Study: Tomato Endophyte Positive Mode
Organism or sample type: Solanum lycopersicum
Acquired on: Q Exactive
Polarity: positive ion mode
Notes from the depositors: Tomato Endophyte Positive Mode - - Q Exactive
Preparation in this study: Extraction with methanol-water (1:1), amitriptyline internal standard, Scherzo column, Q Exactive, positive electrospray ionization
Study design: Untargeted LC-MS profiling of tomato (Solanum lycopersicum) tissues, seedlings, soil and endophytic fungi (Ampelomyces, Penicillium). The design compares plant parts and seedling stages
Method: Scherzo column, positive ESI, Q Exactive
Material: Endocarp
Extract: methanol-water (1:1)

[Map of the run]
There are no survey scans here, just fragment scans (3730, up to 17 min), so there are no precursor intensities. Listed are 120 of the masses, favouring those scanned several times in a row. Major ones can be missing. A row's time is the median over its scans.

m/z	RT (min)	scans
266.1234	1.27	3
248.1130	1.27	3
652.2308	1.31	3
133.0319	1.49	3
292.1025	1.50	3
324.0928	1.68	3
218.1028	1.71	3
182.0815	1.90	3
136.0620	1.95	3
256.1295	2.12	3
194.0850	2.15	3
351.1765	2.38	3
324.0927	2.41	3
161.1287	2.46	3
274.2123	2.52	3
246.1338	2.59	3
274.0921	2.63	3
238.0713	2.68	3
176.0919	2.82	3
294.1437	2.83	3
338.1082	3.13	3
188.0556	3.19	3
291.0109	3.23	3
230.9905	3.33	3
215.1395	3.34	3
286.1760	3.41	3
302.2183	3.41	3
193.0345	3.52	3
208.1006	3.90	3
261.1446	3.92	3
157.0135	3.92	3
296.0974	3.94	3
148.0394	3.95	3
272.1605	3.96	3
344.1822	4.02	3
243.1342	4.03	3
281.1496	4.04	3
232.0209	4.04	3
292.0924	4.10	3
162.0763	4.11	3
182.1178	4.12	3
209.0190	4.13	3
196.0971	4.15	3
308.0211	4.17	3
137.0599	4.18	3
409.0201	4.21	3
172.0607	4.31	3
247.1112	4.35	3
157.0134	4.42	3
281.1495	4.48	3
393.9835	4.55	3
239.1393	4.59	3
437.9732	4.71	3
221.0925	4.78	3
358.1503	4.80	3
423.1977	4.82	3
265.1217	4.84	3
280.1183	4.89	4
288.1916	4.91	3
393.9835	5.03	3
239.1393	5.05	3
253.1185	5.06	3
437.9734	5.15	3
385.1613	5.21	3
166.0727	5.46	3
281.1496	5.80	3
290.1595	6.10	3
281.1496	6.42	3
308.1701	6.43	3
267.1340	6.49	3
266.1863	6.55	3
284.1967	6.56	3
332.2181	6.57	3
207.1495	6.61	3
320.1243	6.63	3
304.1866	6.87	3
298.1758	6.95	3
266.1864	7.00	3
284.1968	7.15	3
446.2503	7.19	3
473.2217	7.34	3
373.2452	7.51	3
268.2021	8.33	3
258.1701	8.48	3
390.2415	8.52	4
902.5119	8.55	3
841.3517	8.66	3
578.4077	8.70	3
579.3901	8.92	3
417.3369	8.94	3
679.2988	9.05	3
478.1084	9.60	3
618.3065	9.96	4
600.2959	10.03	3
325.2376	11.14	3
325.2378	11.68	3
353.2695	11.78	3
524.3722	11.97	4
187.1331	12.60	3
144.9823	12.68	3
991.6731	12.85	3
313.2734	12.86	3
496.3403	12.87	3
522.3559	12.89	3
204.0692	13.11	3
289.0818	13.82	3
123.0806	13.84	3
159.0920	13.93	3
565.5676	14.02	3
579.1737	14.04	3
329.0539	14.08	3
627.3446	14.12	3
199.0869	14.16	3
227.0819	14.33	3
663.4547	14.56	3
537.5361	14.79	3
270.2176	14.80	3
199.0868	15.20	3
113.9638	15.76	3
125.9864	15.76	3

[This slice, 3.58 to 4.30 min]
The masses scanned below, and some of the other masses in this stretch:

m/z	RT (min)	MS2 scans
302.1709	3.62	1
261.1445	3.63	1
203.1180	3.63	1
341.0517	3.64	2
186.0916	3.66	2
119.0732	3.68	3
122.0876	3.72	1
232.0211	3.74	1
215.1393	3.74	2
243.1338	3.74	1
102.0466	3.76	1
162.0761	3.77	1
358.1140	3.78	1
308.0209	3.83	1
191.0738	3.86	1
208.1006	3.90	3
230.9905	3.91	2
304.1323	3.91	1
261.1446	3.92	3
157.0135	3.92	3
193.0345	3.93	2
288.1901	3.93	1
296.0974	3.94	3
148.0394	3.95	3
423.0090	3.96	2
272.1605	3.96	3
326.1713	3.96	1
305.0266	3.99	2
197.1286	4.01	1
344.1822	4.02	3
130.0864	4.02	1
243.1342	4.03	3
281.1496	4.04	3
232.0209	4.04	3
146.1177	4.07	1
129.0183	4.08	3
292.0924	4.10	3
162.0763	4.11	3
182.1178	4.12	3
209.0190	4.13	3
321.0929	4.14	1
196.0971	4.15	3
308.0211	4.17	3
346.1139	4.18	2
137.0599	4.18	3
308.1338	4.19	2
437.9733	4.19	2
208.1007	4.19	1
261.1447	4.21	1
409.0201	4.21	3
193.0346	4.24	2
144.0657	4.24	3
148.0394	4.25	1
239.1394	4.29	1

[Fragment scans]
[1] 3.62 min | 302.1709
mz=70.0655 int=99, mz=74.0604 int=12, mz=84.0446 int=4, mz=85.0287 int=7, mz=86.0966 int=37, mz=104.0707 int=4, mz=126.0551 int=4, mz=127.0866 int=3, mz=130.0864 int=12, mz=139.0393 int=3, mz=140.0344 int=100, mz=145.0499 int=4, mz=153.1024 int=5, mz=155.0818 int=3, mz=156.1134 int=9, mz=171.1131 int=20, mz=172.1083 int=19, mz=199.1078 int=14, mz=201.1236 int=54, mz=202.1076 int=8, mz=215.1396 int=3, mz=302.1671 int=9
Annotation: Tentative composition C13H24N3O5+. Estimated probability 0.57.
Peak assignments: 70.0655: C4H8N+ | 74.0604: C3H8NO+ | 85.0287: C4H5O2+ | 86.0966: C5H12N+ | 104.0707: C4H10NO2+ | 130.0864: C6H12NO2+ | 140.0344: C6H6NO3+ | 145.0499: C6H9O4+ | 153.1024: C8H13N2O+ | 156.1134: C7H14N3O+ | 171.1131: C8H15N2O2+ | 172.1083: C7H14N3O2+ | 199.1078: C9H15N2O3+ | 201.1236: C9H17N2O3+ | 202.1076: C9H16NO4+

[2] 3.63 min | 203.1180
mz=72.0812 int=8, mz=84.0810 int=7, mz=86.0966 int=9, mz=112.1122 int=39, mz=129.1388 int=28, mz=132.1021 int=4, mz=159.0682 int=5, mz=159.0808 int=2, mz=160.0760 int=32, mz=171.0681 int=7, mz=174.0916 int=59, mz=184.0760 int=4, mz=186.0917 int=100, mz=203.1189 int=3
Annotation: C12H15N2O+; most likely C12H14N2O as [M+H]+. No structure assigned. Estimated probability 0.96.
Peak assignments: 72.0812: C4H10N+ | 84.0810: C5H10N+ | 160.0760: C10H10NO+ (C2H5N lost) | 174.0916: C11H12NO+ (CH3N lost) | 186.0917: C12H12NO+ (NH3 lost) | 203.1189: C12H15N2O+ (precursor)
Ranked candidates for C12H14N2O [M+H]+: Tetrahydroharmol, CC1NCCc2c1[nH]c1cc(O)ccc21, p=0.35 | 1-methyl-2,3,4,9-tetrahydro-1H-pyrido[3,4-b]indol-6-ol, CC1NCCc2c1[nH]c1ccc(O)cc21, p=0.09 | 1,2,3,4,5,6-hexahydroazepino[4,5-b]indol-8-ol, Oc1ccc2c3c([nH]c2c1)CCNCC3, p=0.08 | 1-methyl-2,3,4,9-tetrahydro-1H-pyrido[3,4-b]indol-5-ol, CC1NCCc2c1[nH]c1cccc(O)c21, p=0.05 | something else, p=0.43

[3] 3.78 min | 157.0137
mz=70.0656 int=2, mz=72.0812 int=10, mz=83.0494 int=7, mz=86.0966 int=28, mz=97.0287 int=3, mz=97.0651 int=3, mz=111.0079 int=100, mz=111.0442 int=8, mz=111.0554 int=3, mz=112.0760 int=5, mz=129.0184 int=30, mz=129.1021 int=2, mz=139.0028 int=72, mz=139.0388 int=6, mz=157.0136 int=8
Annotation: Precursor loses H2O to 139.0028, CO to 129.0184, CH2O2 to 111.0079. By mass alone: 111.0079 C5H3O3+. No confident formula. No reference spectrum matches.

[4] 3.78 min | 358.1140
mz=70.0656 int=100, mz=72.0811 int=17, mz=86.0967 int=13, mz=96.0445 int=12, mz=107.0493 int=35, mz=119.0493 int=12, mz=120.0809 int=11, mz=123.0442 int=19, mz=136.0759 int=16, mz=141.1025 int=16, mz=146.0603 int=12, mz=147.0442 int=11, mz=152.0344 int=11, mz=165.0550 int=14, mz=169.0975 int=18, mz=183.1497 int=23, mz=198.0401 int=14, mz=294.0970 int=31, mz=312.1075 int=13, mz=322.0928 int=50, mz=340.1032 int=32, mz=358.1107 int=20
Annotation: Tentative composition C15H20NO9+. Estimated probability 0.59.
Peak assignments: 70.0656: C4H8N+ | 72.0811: C4H10N+ | 86.0967: C5H12N+ | 96.0445: C5H6NO+ | 107.0493: C7H7O+ | 119.0493: C8H7O+ | 120.0809: C8H10N+ | 123.0442: C7H7O2+ | 136.0759: C8H10NO+ | 146.0603: C9H8NO+ | 147.0442: C9H7O2+ | 152.0344: C7H6NO3+ | 165.0550: C9H9O3+ | 198.0401: C8H8NO5+ | 294.0970: C14H16NO6+ (CH2O2 + H2O lost) | 312.1075: C14H18NO7+ (CH2O2 lost) | 322.0928: C15H16NO7+ (2 H2O lost) | 340.1032: C15H18NO8+ (H2O lost) | 358.1107: C15H20NO9+ (precursor)

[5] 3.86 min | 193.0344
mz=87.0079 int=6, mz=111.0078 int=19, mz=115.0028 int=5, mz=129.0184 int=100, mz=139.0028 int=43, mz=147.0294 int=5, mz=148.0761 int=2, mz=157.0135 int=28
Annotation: Level 2: Citric acid | C6H8O7 | [M+H]+ | O=C(O)CC(O)(CC(=O)O)C(=O)O.
Peak assignments: 87.0079: C3H3O3+ | 111.0078: C5H3O3+ | 115.0028: C4H3O4+ (C2H6O3 lost) | 129.0184: C5H5O4+ (CH2O2 + H2O lost) | 147.0294: C5H7O5+ (CH2O2 lost) | 157.0135: C6H5O5+ (2 H2O lost)

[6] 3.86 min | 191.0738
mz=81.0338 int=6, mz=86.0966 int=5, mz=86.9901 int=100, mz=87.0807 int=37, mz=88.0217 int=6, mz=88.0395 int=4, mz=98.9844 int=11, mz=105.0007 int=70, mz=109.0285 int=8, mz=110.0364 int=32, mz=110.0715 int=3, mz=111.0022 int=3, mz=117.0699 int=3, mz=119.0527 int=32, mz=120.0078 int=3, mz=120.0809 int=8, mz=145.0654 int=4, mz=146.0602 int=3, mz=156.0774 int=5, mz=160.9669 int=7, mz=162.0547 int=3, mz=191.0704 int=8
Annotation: Composition C8H15O3S+; not identified further. Another ion of the same compound would help confirm this. Estimated probability 0.94.
Peak assignments: 81.0338: C5H5O+ | 86.9901: C3H3OS+ | 87.0807: C5H11O+ | 105.0007: C3H5O2S+ (C5H10O lost) | 109.0285: C6H5O2+ | 110.0364: C6H6O2+• | 119.0527: C5H11OS+ (C3H4O2 lost)

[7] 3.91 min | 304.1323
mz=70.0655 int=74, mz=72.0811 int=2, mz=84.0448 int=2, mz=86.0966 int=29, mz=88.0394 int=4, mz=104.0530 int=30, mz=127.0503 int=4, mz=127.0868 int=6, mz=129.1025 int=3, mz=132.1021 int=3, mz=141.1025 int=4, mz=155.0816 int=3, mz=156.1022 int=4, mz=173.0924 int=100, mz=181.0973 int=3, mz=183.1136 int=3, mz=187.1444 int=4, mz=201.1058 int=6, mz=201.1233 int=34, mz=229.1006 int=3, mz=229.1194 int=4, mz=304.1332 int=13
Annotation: C12H22N3O4S+; most likely C12H21N3O4S as [M+H]+. No structure assigned. Estimated probability 0.91.
Peak assignments: 70.0655: C4H8N+ | 86.0966: C5H12N+ | 88.0394: C3H6NO2+ | 104.0530: C4H10NS+ | 127.0868: C6H11N2O+ | 173.0924: C7H13N2O3+ | 187.1444: C9H19N2O2+ | 201.1058: C9H17N2OS+ | 201.1233: C9H17N2O3+ | 304.1332: C12H22N3O4S+ (precursor)

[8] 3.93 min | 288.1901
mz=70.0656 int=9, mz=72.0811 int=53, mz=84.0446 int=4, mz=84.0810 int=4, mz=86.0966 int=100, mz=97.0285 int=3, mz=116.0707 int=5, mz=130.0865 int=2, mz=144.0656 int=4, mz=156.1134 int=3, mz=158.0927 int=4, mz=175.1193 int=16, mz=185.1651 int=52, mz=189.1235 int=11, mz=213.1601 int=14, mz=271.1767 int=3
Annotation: By mass alone: 86.0966 C5H12N+, 72.0811 C4H10N+, 70.0656 C4H8N+. No confident formula. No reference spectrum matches.

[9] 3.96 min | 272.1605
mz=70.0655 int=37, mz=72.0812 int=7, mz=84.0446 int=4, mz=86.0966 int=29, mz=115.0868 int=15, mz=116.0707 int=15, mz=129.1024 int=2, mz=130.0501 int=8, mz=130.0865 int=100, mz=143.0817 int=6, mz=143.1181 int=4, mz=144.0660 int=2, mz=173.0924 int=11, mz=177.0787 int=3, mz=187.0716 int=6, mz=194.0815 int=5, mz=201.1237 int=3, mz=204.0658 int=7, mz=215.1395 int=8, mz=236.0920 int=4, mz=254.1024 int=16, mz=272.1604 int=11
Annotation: C12H22N3O4+; most likely C12H21N3O4 as [M+H]+. No structure assigned. Estimated probability 0.97.
Peak assignments: 70.0655: C4H8N+ | 72.0812: C4H10N+ | 84.0446: C4H6NO+ | 86.0966: C5H12N+ | 115.0868: C5H11N2O+ | 116.0707: C5H10NO2+ | 130.0501: C5H8NO3+ | 130.0865: C6H12NO2+ | 143.0817: C6H11N2O2+ | 173.0924: C7H13N2O3+ (C5H9NO lost) | 187.0716: C7H11N2O4+ (C5H11N lost) | 194.0815: C10H12NO3+ | 215.1395: C10H19N2O3+ (C2H3NO lost) | 272.1604: C12H22N3O4+ (precursor)

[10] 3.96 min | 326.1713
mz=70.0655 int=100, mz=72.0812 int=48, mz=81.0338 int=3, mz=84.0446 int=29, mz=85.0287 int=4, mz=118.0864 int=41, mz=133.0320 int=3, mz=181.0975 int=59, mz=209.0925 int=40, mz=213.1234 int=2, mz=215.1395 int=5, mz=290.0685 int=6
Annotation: Level 3: related to the [M+H]+ ion of PyroGlu-Pro-Lys, NCCCCC(NC(=O)C1CCCN1C(=O)C1CCC(=O)N1)C(=O)O, with -CH3N (-29.0265 Da). That gives C15H23N3O5 ([M+H]+). The formula is firmer than the structure.
Peak assignments: 70.0655: C4H8N+ | 72.0812: C4H10N+ | 84.0446: C4H6NO+ | 118.0864: C5H12NO2+ | 181.0975: C9H13N2O2+ | 209.0925: C10H13N2O3+ | 213.1234: C10H17N2O3+ | 215.1395: C10H19N2O3+

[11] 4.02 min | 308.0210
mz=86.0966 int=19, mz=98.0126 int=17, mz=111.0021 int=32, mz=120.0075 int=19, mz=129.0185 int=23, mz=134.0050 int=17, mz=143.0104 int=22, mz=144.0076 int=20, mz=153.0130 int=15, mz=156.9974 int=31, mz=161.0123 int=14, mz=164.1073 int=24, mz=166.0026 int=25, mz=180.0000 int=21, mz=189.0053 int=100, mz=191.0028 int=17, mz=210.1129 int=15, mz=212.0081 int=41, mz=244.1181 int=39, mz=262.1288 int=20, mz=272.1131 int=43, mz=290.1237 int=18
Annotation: Probably not a sample metabolite as such: calcium adduct ion, CaC9H15NO6Cl+. Estimated probability 0.65.

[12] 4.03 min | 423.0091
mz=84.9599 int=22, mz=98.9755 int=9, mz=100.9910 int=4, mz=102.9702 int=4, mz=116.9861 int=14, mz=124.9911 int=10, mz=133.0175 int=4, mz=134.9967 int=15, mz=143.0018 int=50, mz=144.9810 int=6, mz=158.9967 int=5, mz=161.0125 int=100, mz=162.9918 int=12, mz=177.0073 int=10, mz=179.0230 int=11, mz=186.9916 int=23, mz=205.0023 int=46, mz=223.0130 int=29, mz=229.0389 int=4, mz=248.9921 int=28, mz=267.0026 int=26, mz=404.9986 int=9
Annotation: Reads as metal adduct ion. Estimated probability 0.62.

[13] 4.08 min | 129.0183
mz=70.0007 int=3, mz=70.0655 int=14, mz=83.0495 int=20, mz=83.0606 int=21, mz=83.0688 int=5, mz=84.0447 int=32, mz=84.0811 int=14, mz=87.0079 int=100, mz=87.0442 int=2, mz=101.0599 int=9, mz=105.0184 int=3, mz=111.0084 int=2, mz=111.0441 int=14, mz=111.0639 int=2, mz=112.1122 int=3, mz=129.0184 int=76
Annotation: Precursor loses C2H2O to 87.0079. By mass alone: 87.0079 C3H3O3+. No confident formula. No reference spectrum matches.

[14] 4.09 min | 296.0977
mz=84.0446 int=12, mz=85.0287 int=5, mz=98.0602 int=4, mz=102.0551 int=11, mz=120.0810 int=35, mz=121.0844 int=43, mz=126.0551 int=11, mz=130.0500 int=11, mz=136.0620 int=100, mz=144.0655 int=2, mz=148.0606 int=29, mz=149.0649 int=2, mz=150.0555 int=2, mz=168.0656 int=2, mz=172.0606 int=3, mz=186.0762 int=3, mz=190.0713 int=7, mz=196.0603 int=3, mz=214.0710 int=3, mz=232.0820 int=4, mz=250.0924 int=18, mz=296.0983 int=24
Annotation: Composition C10H18NO9+; not identified further. Another ion of the same compound would help confirm this.

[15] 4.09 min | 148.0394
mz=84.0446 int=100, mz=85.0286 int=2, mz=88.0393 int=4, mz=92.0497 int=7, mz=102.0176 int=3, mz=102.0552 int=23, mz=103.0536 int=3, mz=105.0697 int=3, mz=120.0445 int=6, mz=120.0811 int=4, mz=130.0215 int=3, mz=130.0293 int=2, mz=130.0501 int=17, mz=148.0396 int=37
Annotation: Tentative composition C8H6NO2+.

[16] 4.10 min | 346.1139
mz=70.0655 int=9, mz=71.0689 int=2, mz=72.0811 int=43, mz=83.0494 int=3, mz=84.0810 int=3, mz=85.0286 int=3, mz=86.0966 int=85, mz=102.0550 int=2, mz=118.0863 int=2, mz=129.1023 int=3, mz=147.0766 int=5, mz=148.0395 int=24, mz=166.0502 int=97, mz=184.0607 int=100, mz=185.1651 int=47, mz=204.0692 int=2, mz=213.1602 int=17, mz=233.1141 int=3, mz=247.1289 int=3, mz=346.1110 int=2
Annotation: C14H20NO9+; most likely C14H19NO9 as [M+H]+. No structure assigned. Estimated probability 0.87.
Peak assignments: 70.0655: C4H8N+ | 72.0811: C4H10N+ | 86.0966: C5H12N+ | 148.0395: C8H6NO2+ | 166.0502: C8H8NO3+ | 184.0607: C8H10NO4+ | 346.1110: C14H20NO9+ (precursor)

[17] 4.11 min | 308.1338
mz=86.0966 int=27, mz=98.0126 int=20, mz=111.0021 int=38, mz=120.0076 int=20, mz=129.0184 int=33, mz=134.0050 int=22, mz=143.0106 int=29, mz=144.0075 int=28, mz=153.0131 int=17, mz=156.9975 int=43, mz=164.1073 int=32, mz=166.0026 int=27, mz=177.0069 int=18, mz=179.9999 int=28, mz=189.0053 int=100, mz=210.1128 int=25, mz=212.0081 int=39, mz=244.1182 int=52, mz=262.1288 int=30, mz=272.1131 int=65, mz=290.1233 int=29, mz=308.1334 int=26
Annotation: C12H22NO8+; most likely C12H21NO8 as [M+H]+. No structure assigned. This scan alone may not settle the call. Estimated probability 0.83.
Peak assignments: 86.0966: C5H12N+ | 129.0184: C5H5O4+ | 164.1073: C10H14NO+ | 210.1128: C11H16NO3+ | 244.1182: C11H18NO5+ (CH2O2 + H2O lost) | 262.1288: C11H20NO6+ (CH2O2 lost) | 272.1131: C12H18NO6+ (2 H2O lost) | 290.1233: C12H20NO7+ (H2O lost) | 308.1334: C12H22NO8+ (precursor)
Ranked candidates for C12H21NO8 [M+H]+: CC(C)CC(NC(=O)C(O)C(O)C(O)C(O)C=O)C(=O)O (in silico), p=0.09 | CC(C)CC(NC(=O)C1OC(O)C(O)C(O)C1O)C(=O)O (in silico), p=0.04 | something else, p=0.87

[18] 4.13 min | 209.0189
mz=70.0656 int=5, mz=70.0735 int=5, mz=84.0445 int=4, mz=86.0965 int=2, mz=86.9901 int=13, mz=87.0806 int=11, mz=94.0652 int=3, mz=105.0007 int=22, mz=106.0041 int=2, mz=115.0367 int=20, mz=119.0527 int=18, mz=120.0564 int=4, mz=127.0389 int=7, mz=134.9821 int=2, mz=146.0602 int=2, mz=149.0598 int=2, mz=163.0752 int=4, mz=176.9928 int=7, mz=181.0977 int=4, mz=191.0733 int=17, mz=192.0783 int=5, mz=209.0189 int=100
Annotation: Precursor loses CH4O to 176.9928. By mass alone: 84.0445 C4H6NO+. No confident formula. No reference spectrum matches.

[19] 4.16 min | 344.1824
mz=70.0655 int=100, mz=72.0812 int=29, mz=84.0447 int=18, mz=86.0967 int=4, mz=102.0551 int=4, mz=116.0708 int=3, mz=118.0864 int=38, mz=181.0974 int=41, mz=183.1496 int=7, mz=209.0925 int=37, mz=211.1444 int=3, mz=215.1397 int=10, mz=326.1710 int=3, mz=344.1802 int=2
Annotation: C15H26N3O6+; most likely C15H25N3O6 as [M+H]+. No structure assigned. Estimated probability 1.00.
Peak assignments: 70.0655: C4H8N+ | 72.0812: C4H10N+ | 84.0447: C4H6NO+ | 86.0967: C5H12N+ | 102.0551: C4H8NO2+ | 118.0864: C5H12NO2+ | 181.0974: C9H13N2O2+ | 183.1496: C10H19N2O+ | 209.0925: C10H13N2O3+ | 215.1397: C10H19N2O3+ | 344.1802: C15H26N3O6+ (precursor)
Ranked candidates for C15H25N3O6 [M+H]+: Glu-Pro-Val, CC(C)C(NC(=O)C1CCCN1C(=O)C(N)CCC(=O)O)C(=O)O, p=0.25 | Glu-Val-Pro, CC(C)C(NC(=O)C(N)CCC(=O)O)C(=O)N1CCCC1C(=O)O, p=0.12 | something else, p=0.63

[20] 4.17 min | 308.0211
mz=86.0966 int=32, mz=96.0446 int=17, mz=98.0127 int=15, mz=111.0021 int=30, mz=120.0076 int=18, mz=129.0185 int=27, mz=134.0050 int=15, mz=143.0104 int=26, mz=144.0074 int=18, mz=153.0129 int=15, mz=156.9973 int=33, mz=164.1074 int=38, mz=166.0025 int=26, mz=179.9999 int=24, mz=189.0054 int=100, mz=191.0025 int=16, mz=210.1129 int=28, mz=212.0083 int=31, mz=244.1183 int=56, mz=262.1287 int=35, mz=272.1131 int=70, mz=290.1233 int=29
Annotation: By mass alone: 129.0185 C5H5O4+, 96.0446 C5H6NO+, 86.0966 C5H12N+. No confident formula. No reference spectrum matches.

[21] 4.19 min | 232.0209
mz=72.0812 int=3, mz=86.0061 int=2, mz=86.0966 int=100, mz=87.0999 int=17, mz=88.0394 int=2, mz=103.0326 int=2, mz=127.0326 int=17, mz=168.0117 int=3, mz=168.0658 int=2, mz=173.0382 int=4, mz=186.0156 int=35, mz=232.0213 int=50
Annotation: Composition C7H10N3O2S2+; not identified further. This scan alone may not settle the call. Some main peaks are unassigned, so the spectrum may be mixed.

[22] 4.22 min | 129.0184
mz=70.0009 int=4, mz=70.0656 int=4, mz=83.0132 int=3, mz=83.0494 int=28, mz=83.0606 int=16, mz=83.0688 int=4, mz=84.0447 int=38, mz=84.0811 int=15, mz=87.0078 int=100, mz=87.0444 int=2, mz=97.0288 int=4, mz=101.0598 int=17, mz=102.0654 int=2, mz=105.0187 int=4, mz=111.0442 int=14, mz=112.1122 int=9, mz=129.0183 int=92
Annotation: Precursor loses C2H2O to 87.0078. By mass alone: 87.0078 C3H3O3+. No confident formula. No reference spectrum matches.

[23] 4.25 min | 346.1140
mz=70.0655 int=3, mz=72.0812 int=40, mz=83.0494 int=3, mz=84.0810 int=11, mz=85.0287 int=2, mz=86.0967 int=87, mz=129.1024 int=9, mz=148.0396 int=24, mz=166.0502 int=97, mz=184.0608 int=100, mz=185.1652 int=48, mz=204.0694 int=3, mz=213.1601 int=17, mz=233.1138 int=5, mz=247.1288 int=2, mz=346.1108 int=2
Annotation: C14H20NO9+; most likely C14H19NO9 as [M+H]+. No structure assigned. Estimated probability 0.87.
Peak assignments: 72.0812: C4H10N+ | 84.0810: C5H10N+ | 86.0967: C5H12N+ | 148.0396: C8H6NO2+ | 166.0502: C8H8NO3+ | 184.0608: C8H10NO4+ | 346.1108: C14H20NO9+ (precursor)

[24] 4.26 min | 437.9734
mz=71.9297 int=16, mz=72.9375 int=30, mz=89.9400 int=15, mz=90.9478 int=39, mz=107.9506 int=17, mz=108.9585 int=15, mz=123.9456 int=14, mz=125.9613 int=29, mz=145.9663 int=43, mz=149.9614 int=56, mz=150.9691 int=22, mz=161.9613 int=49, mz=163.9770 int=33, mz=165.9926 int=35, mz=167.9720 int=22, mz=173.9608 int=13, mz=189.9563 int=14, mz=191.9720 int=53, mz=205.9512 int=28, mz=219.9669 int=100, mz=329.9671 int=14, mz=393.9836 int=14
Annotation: Reads as inorganic or metal-containing ion. Estimated probability 0.80.

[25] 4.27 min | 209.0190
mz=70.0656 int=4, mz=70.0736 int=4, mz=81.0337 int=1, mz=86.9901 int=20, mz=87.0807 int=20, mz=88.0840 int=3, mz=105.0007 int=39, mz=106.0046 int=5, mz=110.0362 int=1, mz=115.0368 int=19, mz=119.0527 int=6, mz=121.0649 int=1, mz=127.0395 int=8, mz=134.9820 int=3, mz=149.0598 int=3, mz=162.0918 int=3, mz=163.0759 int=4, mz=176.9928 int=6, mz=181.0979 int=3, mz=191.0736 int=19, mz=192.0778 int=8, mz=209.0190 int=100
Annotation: Precursor loses CH4O to 176.9928. No confident formula. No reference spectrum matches.

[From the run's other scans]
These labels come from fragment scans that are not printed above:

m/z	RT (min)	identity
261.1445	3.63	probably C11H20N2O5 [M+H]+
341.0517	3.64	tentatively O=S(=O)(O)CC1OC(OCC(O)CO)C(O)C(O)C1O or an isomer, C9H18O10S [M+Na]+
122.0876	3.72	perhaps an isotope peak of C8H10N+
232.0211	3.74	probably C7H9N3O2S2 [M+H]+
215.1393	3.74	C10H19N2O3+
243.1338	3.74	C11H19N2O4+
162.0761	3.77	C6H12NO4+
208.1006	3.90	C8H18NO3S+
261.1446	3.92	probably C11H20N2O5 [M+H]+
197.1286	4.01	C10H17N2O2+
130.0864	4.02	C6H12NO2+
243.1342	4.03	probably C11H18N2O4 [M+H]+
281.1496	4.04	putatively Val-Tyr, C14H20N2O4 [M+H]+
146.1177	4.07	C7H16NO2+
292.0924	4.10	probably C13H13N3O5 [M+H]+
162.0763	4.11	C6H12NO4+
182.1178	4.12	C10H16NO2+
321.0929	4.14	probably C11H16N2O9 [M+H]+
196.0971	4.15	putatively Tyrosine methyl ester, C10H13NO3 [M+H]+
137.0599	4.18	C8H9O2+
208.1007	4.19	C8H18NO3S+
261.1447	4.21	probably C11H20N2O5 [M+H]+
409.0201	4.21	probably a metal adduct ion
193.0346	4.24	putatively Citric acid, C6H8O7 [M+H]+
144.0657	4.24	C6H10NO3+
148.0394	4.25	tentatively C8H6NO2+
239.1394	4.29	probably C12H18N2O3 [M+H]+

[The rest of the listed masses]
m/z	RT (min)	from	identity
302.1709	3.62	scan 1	tentatively C13H24N3O5+
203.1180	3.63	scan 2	probably C12H14N2O [M+H]+
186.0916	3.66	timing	probably [M+H-NH3]+ of the molecule that gives 203.1180 (C12H14N2O)
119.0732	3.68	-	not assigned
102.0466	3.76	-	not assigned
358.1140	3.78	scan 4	tentatively C15H20NO9+
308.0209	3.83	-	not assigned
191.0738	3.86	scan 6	probably C8H15O3S+
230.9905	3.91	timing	probably [M+K]+ of the molecule that gives 193.0345 (putatively Citric acid)
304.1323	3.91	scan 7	probably C12H21N3O4S [M+H]+
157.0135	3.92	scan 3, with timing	probably [M+H-2H2O]+ of the molecule that gives 193.0345 (putatively Citric acid)
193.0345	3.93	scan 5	putatively Citric acid, C6H8O7 [M+H]+
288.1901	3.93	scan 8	not assigned
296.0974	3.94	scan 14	probably C10H18NO9+
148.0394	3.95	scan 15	tentatively C8H6NO2+
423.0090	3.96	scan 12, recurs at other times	probably a metal adduct ion (perhaps background, or a peak's tail)
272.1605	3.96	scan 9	probably C12H21N3O4 [M+H]+
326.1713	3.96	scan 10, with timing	probably [M+H-H2O]+ of the molecule that gives 344.1822 (C15H25N3O6)
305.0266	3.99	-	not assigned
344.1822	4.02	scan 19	probably C15H25N3O6 [M+H]+
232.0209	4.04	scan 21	probably C7H10N3O2S2+ (the spectrum may be mixed)
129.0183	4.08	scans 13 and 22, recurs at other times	not assigned (perhaps background, or a peak's tail)
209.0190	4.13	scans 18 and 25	not assigned
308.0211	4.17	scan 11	probably a calcium adduct ion
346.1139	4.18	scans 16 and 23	probably C14H19NO9 [M+H]+
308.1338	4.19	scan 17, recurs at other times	probably C12H21NO8 [M+H]+ (perhaps background, or a peak's tail)
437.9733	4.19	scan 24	probably an inorganic or metal-containing ion

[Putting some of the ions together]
- At 3.63 min, 2 masses probably come from one molecule, C12H14N2O: 203.1180 [M+H]+ and 186.0916 [M+H-NH3]+.
- At 3.93 min, 3 masses probably come from one molecule, putatively Citric acid (C6H8O7): 193.0345 [M+H]+, 230.9905 [M+K]+ and 157.0135 [M+H-2H2O]+.
- At 4.02 min, 2 masses probably come from one molecule, C15H25N3O6: 344.1822 [M+H]+ and 326.1713 [M+H-H2O]+.